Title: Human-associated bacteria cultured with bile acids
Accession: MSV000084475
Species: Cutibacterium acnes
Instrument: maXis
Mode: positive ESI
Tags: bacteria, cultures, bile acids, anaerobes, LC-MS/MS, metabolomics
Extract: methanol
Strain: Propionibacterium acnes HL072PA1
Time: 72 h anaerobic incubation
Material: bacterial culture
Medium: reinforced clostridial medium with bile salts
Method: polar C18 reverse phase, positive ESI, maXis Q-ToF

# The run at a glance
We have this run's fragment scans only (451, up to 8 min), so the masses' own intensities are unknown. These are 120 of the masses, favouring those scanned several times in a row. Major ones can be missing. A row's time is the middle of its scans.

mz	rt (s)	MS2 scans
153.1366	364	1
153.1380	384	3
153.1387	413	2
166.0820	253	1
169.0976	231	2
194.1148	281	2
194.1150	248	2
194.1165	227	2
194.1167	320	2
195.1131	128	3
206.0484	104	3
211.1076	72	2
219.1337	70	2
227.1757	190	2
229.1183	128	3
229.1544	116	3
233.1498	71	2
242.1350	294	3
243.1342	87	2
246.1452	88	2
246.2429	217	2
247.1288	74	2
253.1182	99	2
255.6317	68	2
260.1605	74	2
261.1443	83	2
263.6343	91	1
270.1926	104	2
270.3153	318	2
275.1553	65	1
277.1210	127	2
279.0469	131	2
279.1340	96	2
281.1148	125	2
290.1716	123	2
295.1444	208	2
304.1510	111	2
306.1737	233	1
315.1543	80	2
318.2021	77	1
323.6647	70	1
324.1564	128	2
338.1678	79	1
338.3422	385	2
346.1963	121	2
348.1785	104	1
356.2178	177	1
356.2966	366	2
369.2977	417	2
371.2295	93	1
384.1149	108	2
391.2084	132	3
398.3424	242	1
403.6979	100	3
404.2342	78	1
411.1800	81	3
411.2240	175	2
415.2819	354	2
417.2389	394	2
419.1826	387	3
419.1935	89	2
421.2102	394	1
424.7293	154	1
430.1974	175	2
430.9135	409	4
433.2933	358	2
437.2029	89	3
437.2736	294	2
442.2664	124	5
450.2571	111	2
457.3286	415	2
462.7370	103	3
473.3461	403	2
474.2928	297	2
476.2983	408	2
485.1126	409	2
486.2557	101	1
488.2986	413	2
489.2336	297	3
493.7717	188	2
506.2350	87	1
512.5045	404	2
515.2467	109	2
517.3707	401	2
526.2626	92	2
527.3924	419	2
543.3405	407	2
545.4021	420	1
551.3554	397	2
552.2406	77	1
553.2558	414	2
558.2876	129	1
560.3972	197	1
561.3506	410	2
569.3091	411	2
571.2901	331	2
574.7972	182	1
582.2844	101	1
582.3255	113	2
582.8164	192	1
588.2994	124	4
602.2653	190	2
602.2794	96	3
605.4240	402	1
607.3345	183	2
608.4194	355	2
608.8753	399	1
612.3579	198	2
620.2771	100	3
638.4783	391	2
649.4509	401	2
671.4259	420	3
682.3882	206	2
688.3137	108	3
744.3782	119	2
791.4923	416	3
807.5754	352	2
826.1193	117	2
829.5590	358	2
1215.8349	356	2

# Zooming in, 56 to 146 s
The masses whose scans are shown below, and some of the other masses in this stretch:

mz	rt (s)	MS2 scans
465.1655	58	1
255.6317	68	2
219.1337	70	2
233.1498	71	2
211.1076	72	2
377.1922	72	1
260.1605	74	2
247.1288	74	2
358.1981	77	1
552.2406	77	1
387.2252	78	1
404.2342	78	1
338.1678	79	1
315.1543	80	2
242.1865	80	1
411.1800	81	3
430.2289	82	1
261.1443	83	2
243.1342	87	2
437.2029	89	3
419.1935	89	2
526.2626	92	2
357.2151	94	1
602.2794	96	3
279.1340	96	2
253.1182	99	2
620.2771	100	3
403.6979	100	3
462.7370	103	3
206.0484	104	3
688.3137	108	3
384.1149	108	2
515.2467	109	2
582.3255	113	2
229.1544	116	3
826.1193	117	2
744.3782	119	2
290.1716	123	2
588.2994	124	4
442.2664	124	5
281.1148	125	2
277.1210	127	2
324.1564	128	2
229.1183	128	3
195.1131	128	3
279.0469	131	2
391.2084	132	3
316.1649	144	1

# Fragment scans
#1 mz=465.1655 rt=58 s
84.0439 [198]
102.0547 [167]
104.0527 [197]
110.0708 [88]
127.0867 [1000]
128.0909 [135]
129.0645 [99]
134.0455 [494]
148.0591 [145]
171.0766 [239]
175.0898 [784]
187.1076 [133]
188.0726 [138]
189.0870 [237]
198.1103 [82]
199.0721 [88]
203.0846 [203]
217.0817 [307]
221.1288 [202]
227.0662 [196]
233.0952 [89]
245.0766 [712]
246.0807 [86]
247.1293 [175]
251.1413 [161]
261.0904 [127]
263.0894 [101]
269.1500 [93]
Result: C17H29N4O9S+; most likely C17H28N4O9S as [M+H]+. No structure assigned. Confidence 0.98. Likely class: Polypeptides.
Possible structures for C17H28N4O9S [M+H]+ (probability):
CSCCC(NC(=O)C(C)N)C(=O)NC(CCC(=O)O)C(=O)NC(CC(=O)O)C(=O)O (in silico) (0.22)
something else (0.78)
Assigned peaks:
269.1500: C13H21N2O4+ (loss of C4H8N2O5S)
261.0904: C10H17N2O4S+
251.1413: C10H23N2O3S+
247.1293: C10H19N2O5+
245.0766: C9H13N2O6+
227.0662: C9H11N2O5+
221.1288: C12H17N2O2+
217.0817: C8H13N2O5+
199.0721: C8H11N2O4+
189.0870: C7H13N2O4+
187.1076: C8H15N2O3+
175.0898: C7H15N2OS+
171.0766: C7H11N2O3+
134.0455: C4H8NO4+
127.0867: C6H11N2O+
110.0708: C5H8N3+
104.0527: C4H10NS+
102.0547: C4H8NO2+
84.0439: C4H6NO+

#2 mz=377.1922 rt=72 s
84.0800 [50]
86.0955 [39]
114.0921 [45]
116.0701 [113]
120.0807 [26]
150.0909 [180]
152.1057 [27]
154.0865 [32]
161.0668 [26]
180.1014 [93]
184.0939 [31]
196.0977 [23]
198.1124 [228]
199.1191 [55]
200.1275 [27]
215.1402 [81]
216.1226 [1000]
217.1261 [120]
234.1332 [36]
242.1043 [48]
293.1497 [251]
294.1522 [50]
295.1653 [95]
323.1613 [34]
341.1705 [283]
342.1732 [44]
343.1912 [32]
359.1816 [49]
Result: C16H29N2O8+; most likely C16H28N2O8 as [M+H]+. No structure assigned. Confidence 0.98. Likely class: Carboxylic acids and derivatives.
Possible structures for C16H28N2O8 [M+H]+ (probability):
CC(C)C(NCC(=O)C(O)C(O)C(O)CO)C(=O)N1CCCC1C(=O)O (in silico) (0.14)
something else (0.86)
Assigned peaks:
359.1816: C16H27N2O7+ (loss of H2O)
341.1705: C16H25N2O6+ (loss of 2 H2O)
295.1653: C15H23N2O4+
293.1497: C15H21N2O4+
216.1226: C10H18NO4+ (loss of C6H11NO4)
215.1402: C10H19N2O3+ (loss of C6H10O5)
198.1124: C10H16NO3+ (loss of C6H13NO5)
180.1014: C10H14NO2+ (loss of C6H15NO6)
150.0909: C9H12NO+
116.0701: C5H10NO2+
114.0921: C6H12NO+
84.0800: C5H10N+

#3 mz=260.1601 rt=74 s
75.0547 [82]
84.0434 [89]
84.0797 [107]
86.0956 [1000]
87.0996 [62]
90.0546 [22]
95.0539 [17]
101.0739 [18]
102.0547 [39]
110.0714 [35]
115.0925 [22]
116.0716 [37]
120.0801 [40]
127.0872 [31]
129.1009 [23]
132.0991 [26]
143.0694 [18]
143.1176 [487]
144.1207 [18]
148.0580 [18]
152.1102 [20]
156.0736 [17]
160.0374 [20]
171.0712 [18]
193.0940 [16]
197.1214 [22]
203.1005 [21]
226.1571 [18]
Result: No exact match. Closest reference: Gly-Ile, CCC(C)C(NC(=O)CN)C(=O)O ([M+H]+ 189.1234), shifted by +71.0371 (+C3H5NO). (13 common, 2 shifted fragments) So [M+H]+ of C11H21N3O4. The link is tentative.
Assigned peaks:
143.1176: C7H15N2O+ (loss of C4H7NO3)
127.0872: C6H11N2O+ (loss of C5H11NO3)
120.0801: C8H10N+
116.0716: C5H10NO2+ (loss of C6H12N2O2)
110.0714: C5H8N3+ (loss of C6H14O4)
102.0547: C4H8NO2+ (loss of C7H14N2O2)
86.0956: C5H12N+ (loss of C6H10N2O4)
84.0434: C4H6NO+ (loss of C7H16N2O3)
75.0547: C2H7N2O+ (loss of C9H15NO3)

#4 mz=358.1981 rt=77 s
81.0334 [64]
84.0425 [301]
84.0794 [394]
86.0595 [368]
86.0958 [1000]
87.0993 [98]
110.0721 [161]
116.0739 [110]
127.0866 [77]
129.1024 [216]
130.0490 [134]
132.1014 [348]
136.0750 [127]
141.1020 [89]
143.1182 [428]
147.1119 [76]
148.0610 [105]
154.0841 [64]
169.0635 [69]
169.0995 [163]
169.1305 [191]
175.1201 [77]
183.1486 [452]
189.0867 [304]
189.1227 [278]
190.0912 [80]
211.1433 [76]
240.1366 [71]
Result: Tentative composition C16H28N3O6+. This scan alone may not settle the call. Confidence 0.84.
Assigned peaks:
211.1433: C11H19N2O2+ (loss of C5H9NO4)
189.1227: C8H17N2O3+ (loss of C8H11NO3)
189.0867: C7H13N2O4+ (loss of C9H15NO2)
183.1486: C10H19N2O+ (loss of C6H9NO5)
148.0610: C5H10NO4+
147.1119: C6H15N2O2+
143.1182: C7H15N2O+
141.1020: C7H13N2O+
136.0750: C8H10NO+
132.1014: C6H14NO2+
130.0490: C5H8NO3+
129.1024: C6H13N2O+
127.0866: C6H11N2O+
110.0721: C5H8N3+
86.0958: C5H12N+
86.0595: C4H8NO+
81.0334: C5H5O+

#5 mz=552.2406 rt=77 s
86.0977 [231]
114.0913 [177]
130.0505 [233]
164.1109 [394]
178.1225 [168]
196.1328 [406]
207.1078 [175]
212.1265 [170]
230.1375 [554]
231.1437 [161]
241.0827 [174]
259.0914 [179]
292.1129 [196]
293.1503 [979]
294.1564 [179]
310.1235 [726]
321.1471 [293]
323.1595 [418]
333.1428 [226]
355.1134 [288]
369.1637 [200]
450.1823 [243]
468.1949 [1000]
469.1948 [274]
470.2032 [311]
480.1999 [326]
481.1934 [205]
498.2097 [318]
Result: C22H38N3O13+; most likely C22H37N3O13 as [M+H]+. No structure assigned. This scan alone may not settle the call. Confidence 0.72.
Assigned peaks:
498.2097: C22H32N3O10+ (loss of 3 H2O)
481.1934: C20H33O13+ (loss of C2H5N3)
480.1999: C22H30N3O9+
450.1823: C18H30N2O11+•
369.1637: C17H25N2O7+ (loss of C5H13NO6)
333.1428: C14H23NO8+•
323.1595: C16H23N2O5+
310.1235: C10H20N3O8+
293.1503: C15H21N2O4+
259.0914: C10H15N2O6+
241.0827: C10H13N2O5+
230.1375: C11H20NO4+
196.1328: C11H18NO2+
178.1225: C11H16NO+
130.0505: C5H8NO3+
114.0913: C6H12NO+

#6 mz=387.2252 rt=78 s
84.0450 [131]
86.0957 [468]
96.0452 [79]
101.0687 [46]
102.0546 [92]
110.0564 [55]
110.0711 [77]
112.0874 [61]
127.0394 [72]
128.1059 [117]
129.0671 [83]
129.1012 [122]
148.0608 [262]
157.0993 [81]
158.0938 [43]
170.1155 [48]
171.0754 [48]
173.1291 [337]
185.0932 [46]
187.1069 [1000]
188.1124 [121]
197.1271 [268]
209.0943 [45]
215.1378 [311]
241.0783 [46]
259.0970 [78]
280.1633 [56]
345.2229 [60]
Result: Tentative composition C17H31N4O6+. Confidence 0.67.
Assigned peaks:
215.1378: C10H19N2O3+ (loss of C7H12N2O3)
187.1069: C8H15N2O3+
185.0932: C8H13N2O3+
173.1291: C8H17N2O2+
171.0754: C7H11N2O3+
148.0608: C5H10NO4+
127.0394: C6H7O3+
112.0874: C5H10N3+
110.0711: C5H8N3+
102.0546: C4H8NO2+
96.0452: C5H6NO+
86.0957: C5H12N+
84.0450: C4H6NO+

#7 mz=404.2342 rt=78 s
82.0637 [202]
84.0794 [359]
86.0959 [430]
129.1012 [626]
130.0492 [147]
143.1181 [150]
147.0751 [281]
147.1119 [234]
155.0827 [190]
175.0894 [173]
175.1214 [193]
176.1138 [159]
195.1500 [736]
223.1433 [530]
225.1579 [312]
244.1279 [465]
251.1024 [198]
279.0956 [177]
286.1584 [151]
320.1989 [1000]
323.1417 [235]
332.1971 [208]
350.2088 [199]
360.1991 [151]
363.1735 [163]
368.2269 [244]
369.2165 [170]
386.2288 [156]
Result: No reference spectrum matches. No confident formula. By mass alone: 147.1119 C6H15N2O2+, 143.1181 C7H15N2O+, 130.0492 C5H8NO3+, 86.0959 C5H12N+. Often a marker: 86.0959 (leucine or isoleucine immonium); isomers are possible.

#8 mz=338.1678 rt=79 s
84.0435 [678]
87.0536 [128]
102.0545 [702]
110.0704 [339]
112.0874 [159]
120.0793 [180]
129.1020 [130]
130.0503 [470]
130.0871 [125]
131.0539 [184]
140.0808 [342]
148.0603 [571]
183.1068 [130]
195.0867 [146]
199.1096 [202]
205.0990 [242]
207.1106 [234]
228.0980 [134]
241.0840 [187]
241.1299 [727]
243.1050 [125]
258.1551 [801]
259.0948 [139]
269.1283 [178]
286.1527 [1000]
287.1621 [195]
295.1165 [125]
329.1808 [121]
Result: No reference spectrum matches. No confident formula. By mass alone: 130.0871 C6H12NO2+, 130.0503 C5H8NO3+, 110.0704 C5H8N3+, 102.0545 C4H8NO2+, 84.0435 C4H6NO+. Often a marker: 110.0704 (histidine immonium), 84.0435 (glutamate or glutamine fragment); isomers are possible.

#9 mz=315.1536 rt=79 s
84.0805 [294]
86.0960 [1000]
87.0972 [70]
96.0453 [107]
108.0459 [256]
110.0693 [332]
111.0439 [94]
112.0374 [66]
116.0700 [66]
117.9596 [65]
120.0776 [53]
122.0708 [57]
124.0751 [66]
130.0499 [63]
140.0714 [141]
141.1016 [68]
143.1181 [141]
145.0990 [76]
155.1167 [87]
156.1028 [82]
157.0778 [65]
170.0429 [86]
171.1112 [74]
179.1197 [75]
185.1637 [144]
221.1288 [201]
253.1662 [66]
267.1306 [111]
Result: [M+H]+ of C18H22N2OS; best candidate, uncertain: Methopromazine, COc1ccc2c(c1)N(CCCN(C)C)c1ccccc1S2. Confidence 0.56. Likely class: Benzothiazines.
Possible structures for C18H22N2OS [M+H]+ (probability):
Methopromazine, COc1ccc2c(c1)N(CCCN(C)C)c1ccccc1S2 (0.56)
something else (0.44)
Assigned peaks:
143.1181: C7H15N2O+ (loss of C11H8S)
141.1016: C7H13N2O+ (loss of C11H10S)
124.0751: C7H10NO+ (loss of C11H13NS)
96.0453: C5H6NO+
86.0960: C5H12N+
84.0805: C5H10N+

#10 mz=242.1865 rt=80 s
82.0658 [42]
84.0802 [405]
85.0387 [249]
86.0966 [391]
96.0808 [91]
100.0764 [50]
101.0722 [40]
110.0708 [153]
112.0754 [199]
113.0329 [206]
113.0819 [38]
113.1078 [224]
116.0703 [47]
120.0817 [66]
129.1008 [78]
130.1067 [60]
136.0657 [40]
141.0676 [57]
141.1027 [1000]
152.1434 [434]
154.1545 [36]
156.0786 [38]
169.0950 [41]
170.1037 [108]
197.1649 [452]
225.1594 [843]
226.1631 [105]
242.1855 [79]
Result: C12H24N3O2+; most likely C12H23N3O2 as [M+H]+. No structure assigned. Confidence 0.71.
Possible structures for C12H23N3O2 [M+H]+ (probability):
3-(4-aminobutyl)-6-(2-methylpropyl)piperazine-2,5-dione, CC(C)CC1NC(=O)C(CCCCN)NC1=O (0.40)
3-(4-aminobutyl)-6-[(2S)-butan-2-yl]piperazine-2,5-dione, CCC(C)C1NC(=O)C(CCCCN)NC1=O (in silico) (0.10)
something else (0.50)
Assigned peaks:
242.1855: precursor
225.1594: C12H21N2O2+ (loss of NH3)
197.1649: C11H21N2O+ (loss of CH3NO)
152.1434: C10H18N+ (loss of C2H6N2O2)
141.1027: C7H13N2O+ (loss of C5H11NO)
120.0817: C8H10N+
116.0703: C5H10NO2+ (loss of C7H14N2)
113.1078: C6H13N2+ (loss of C6H11NO2)
112.0754: C6H10NO+ (loss of C6H14N2O)
110.0708: C5H8N3+ (loss of C7H16O2)
100.0764: C5H10NO+ (loss of C7H14N2O)
96.0808: C6H10N+ (loss of C6H14N2O2)
86.0966: C5H12N+ (loss of C7H12N2O2)
85.0387: C3H5N2O+ (loss of C9H19NO)
84.0802: C5H10N+ (loss of C7H14N2O2)
82.0658: C5H8N+ (loss of C7H16N2O2)

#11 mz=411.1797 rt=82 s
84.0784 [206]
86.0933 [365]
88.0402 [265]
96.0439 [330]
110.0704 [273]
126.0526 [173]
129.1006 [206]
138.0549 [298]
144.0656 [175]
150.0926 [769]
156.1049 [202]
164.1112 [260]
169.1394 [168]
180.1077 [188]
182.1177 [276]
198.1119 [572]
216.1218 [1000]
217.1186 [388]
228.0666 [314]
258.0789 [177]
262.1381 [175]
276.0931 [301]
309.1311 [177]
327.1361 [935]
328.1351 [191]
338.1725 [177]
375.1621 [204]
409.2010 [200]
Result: C16H31N2O8S+; most likely C16H30N2O8S as [M+H]+. No structure assigned. This scan alone may not settle the call. Confidence 0.83.
Possible structures for C16H30N2O8S [M+H]+ (probability):
CSCCC(NC(=O)C(NCC(=O)C(O)C(O)C(O)CO)C(C)C)C(=O)O (in silico) (0.08)
CSCCC(NC(=O)C(NCC1(O)OCC(O)C(O)C1O)C(C)C)C(=O)O (in silico) (0.03)
something else (0.89)
Assigned peaks:
327.1361: C15H23N2O4S+
309.1311: C11H21N2O8+ (loss of C5H10S)
276.0931: C14H16N2O2S+•
217.1186: C9H17N2O4+ (loss of C7H14O4S)
216.1218: C10H18NO4+ (loss of C6H13NO4S)
198.1119: C10H16NO3+
182.1177: C10H16NO2+
164.1112: C7H18NOS+
144.0656: C6H10NO3+
138.0549: C7H8NO2+
96.0439: C5H6NO+
88.0402: C3H6NO2+

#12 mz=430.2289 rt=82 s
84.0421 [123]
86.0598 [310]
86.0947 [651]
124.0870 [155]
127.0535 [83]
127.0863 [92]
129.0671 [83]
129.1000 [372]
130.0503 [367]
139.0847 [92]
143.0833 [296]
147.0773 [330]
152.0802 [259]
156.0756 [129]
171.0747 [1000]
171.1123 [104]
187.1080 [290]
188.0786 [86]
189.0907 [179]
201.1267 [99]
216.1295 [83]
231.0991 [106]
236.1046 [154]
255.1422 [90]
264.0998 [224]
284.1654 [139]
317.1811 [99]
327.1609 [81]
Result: C18H32N5O7+; most likely C18H31N5O7 as [M+H]+. No structure assigned. This scan alone may not settle the call. Confidence 0.92.
Assigned peaks:
317.1811: C13H25N4O5+ (loss of C5H7NO2)
264.0998: C14H16O5+•
231.0991: C12H13N3O2+•
201.1267: C14H17O+
189.0907: C12H13O2+
188.0786: C5H10N5O3+
187.1080: C8H15N2O3+
171.1123: C8H15N2O2+
171.0747: C5H9N5O2+•
147.0773: C5H11N2O3+
130.0503: C5H8NO3+
127.0863: C6H11N2O+
127.0535: C10H7+
124.0870: C6H10N3+
86.0598: C4H8NO+

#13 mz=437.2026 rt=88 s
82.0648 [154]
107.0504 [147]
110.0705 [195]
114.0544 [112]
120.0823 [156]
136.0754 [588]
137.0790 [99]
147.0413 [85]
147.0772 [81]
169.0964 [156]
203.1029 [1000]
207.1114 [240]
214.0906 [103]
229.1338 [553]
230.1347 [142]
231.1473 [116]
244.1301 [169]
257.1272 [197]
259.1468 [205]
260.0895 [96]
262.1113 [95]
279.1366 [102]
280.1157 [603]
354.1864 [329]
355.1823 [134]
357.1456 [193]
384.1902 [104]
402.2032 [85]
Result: C20H29N4O7+; most likely C20H28N4O7 as [M+H]+. No structure assigned. Confidence 0.94. Likely class: Polypeptides.
Assigned peaks:
384.1902: C18H28N2O7+•
357.1456: C19H21N2O5+
280.1157: C12H16N4O4+•
257.1272: C15H17N2O2+ (loss of C5H12N2O5)
244.1301: C10H18N3O4+ (loss of C10H11NO3)
229.1338: C14H17N2O+
203.1029: C8H15N2O4+
169.0964: C8H13N2O2+
147.0772: C5H11N2O3+
136.0754: C8H10NO+
114.0544: C5H8NO2+
110.0705: C5H8N3+
82.0648: C5H8N+

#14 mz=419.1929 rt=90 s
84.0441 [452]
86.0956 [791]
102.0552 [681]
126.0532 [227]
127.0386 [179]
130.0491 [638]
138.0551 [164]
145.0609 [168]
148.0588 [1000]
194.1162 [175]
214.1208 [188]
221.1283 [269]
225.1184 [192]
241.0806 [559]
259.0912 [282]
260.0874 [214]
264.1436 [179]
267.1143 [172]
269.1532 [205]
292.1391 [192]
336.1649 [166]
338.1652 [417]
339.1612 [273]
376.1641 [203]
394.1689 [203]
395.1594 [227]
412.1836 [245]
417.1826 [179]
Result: The ion is C20H27N4O6+. Another ion of the same compound would help confirm this. Confidence 0.91.
Assigned peaks:
376.1641: C19H24N2O6+•
269.1532: C18H21O2+ (loss of C2H6N4O4)
267.1143: C16H15N2O2+ (loss of C4H12N2O4)
264.1436: C11H22NO6+ (loss of C9H5N3)
260.0874: C9H14N3O6+ (loss of C11H13N)
259.0912: C10H15N2O6+ (loss of C10H12N2)
241.0806: C10H13N2O5+ (loss of C10H14N2O)
225.1184: C6H17N4O5+ (loss of C14H10O)
221.1283: C12H17N2O2+ (loss of C8H10N2O4)
194.1162: C9H14N4O+•
145.0609: C5H9N2O3+
138.0551: C7H8NO2+
130.0491: C5H8NO3+
127.0386: C6H7O3+
126.0532: C4H6N4O+•
102.0552: C4H8NO2+
86.0956: C5H12N+
84.0441: C4H6NO+

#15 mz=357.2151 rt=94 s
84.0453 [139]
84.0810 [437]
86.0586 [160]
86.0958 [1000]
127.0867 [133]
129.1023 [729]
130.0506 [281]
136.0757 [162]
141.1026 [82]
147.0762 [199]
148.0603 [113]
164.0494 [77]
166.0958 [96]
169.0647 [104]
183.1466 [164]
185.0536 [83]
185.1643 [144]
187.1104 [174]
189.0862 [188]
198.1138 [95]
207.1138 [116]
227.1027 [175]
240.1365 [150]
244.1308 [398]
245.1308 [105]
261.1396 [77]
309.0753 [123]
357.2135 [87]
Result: C16H29N4O5+; most likely C16H28N4O5 as [M+H]+. No structure assigned. Confidence 0.94.
Possible structures for C16H28N4O5 [M+H]+ (probability):
Leu-Pro-Gln, CC(C)CC(N)C(=O)N1CCCC1C(=O)NC(CCC(N)=O)C(=O)O (0.18)
Ile-Pro-Gln, CCC(C)C(N)C(=O)N1CCCC1C(=O)NC(CCC(N)=O)C(=O)O (0.15)
something else (0.67)
Assigned peaks:
357.2135: precursor
227.1027: C10H15N2O4+ (loss of C6H14N2O)
207.1138: C11H15N2O2+ (loss of C5H14N2O3)
189.0862: C7H13N2O4+ (loss of C9H16N2O)
187.1104: C11H13N3+•
185.1643: C10H21N2O+ (loss of C6H8N2O4)
169.0647: C12H9O+
148.0603: C5H10NO4+
147.0762: C5H11N2O3+
141.1026: C7H13N2O+
136.0757: C8H10NO+
130.0506: C5H8NO3+
129.1023: C6H13N2O+
127.0867: C6H11N2O+
86.0958: C5H12N+
84.0810: C5H10N+
84.0453: C4H6NO+

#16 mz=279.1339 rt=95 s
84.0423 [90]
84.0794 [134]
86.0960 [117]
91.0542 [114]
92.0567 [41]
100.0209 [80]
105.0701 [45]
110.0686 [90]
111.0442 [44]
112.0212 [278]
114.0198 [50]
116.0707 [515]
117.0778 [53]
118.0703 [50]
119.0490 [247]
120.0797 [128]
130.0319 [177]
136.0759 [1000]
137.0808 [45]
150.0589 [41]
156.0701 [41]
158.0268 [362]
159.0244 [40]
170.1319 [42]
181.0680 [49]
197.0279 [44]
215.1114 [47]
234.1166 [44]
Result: C14H19N2O4+; most likely C14H18N2O4 as [M+H]+. No structure assigned. Confidence 0.95.
Possible structures for C14H18N2O4 [M+H]+ (probability):
tyrosyl-proline, NC(Cc1ccc(O)cc1)C(=O)N1CCCC1C(=O)O (0.14)
something else (0.86)
Assigned peaks:
136.0759: C8H10NO+ (loss of C6H9NO3)
119.0490: C8H7O+ (loss of C6H12N2O3)
116.0707: C5H10NO2+ (loss of C9H9NO2)
111.0442: C6H7O2+ (loss of C8H12N2O2)
105.0701: C8H9+ (loss of C6H10N2O4)
91.0542: C7H7+ (loss of C7H12N2O4)
86.0960: C5H12N+ (loss of C9H7NO4)

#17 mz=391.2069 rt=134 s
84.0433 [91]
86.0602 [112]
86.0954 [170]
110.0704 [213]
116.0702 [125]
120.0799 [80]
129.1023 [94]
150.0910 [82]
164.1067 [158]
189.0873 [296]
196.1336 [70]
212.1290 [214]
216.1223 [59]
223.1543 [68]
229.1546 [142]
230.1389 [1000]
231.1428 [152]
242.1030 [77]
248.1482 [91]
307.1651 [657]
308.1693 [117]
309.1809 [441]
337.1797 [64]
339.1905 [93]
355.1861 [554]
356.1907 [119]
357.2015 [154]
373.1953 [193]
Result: C17H31N2O8+; most likely C17H30N2O8 as [M+H]+. No structure assigned. Confidence 0.89.
Possible structures for C17H30N2O8 [M+H]+ (probability):
CC(C)CC(NCC(=O)C(O)C(O)C(O)CO)C(=O)N1CCCC1C(=O)O (in silico) (0.17)
CCC(C)C(NCC(=O)C(O)C(O)C(O)CO)C(=O)N1CCCC1C(=O)O (in silico) (0.03)
something else (0.80)
Assigned peaks:
373.1953: C17H29N2O7+ (loss of H2O)
355.1861: C17H27N2O6+ (loss of 2 H2O)
309.1809: C16H25N2O4+
307.1651: C16H23N2O4+
248.1482: C11H22NO5+ (loss of C6H9NO3)
242.1030: C11H16NO5+ (loss of C6H15NO3)
230.1389: C11H20NO4+ (loss of C6H11NO4)
229.1546: C11H21N2O3+ (loss of C6H10O5)
223.1543: C10H23O5+ (loss of C7H8N2O3)
216.1223: C10H18NO4+ (loss of C7H13NO4)
212.1290: C11H18NO3+ (loss of C6H13NO5)
196.1336: C11H18NO2+ (loss of C6H13NO6)
189.0873: C7H13N2O4+
164.1067: C10H14NO+
150.0910: C9H12NO+
129.1023: C6H13N2O+
120.0799: C8H10N+
116.0702: C5H10NO2+
86.0602: C4H8NO+

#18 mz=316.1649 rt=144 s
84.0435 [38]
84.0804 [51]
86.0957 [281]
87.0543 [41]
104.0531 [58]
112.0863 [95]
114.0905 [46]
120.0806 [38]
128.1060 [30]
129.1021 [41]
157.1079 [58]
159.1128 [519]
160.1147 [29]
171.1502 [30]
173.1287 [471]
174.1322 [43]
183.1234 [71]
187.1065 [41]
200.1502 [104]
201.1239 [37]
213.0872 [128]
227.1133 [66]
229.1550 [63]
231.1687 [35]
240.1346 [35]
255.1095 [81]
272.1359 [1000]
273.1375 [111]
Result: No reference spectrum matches. No confident formula. By mass alone: 157.1079 C6H13N4O+, 112.0863 C5H10N3+, 86.0957 C5H12N+, 84.0804 C5H10N+. Often a marker: 86.0957 (leucine or isoleucine immonium); isomers are possible.

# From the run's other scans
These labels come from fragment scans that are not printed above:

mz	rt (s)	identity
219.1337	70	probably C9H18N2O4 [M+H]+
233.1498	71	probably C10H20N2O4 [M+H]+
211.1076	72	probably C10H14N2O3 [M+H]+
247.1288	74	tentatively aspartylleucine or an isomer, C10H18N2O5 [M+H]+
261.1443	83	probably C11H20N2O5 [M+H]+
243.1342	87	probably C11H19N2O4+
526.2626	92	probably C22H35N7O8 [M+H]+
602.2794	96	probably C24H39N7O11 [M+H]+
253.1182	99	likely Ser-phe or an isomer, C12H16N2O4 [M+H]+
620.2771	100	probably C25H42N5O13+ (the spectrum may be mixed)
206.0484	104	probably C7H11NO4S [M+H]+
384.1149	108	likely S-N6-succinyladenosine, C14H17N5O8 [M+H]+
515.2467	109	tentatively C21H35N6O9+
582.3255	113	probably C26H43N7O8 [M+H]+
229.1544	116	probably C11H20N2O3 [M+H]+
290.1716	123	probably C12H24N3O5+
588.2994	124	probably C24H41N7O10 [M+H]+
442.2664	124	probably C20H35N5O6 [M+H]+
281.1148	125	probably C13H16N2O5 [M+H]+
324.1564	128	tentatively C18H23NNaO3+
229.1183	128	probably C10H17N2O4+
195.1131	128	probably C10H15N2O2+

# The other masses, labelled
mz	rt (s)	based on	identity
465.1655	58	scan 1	probably C17H28N4O9S [M+H]+
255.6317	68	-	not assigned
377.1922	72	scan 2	probably C16H28N2O8 [M+H]+
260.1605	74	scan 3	probably C11H21N3O4 [M+H]+
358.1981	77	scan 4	tentatively C16H28N3O6+
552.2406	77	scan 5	probably C22H37N3O13 [M+H]+
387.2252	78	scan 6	tentatively C17H31N4O6+
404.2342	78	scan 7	not assigned
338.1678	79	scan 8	not assigned
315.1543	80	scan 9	tentatively Methopromazine, C18H22N2OS [M+H]+
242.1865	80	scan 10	probably C12H23N3O2 [M+H]+
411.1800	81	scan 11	probably C16H30N2O8S [M+H]+
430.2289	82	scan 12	probably C18H31N5O7 [M+H]+
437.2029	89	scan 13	probably C20H28N4O7 [M+H]+
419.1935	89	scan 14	probably C20H27N4O6+
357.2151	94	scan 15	probably C16H28N4O5 [M+H]+
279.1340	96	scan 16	probably C14H18N2O4 [M+H]+
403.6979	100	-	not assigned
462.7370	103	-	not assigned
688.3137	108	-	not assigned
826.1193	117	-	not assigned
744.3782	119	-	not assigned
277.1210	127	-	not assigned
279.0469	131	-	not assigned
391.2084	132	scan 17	probably C17H30N2O8 [M+H]+
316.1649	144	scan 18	not assigned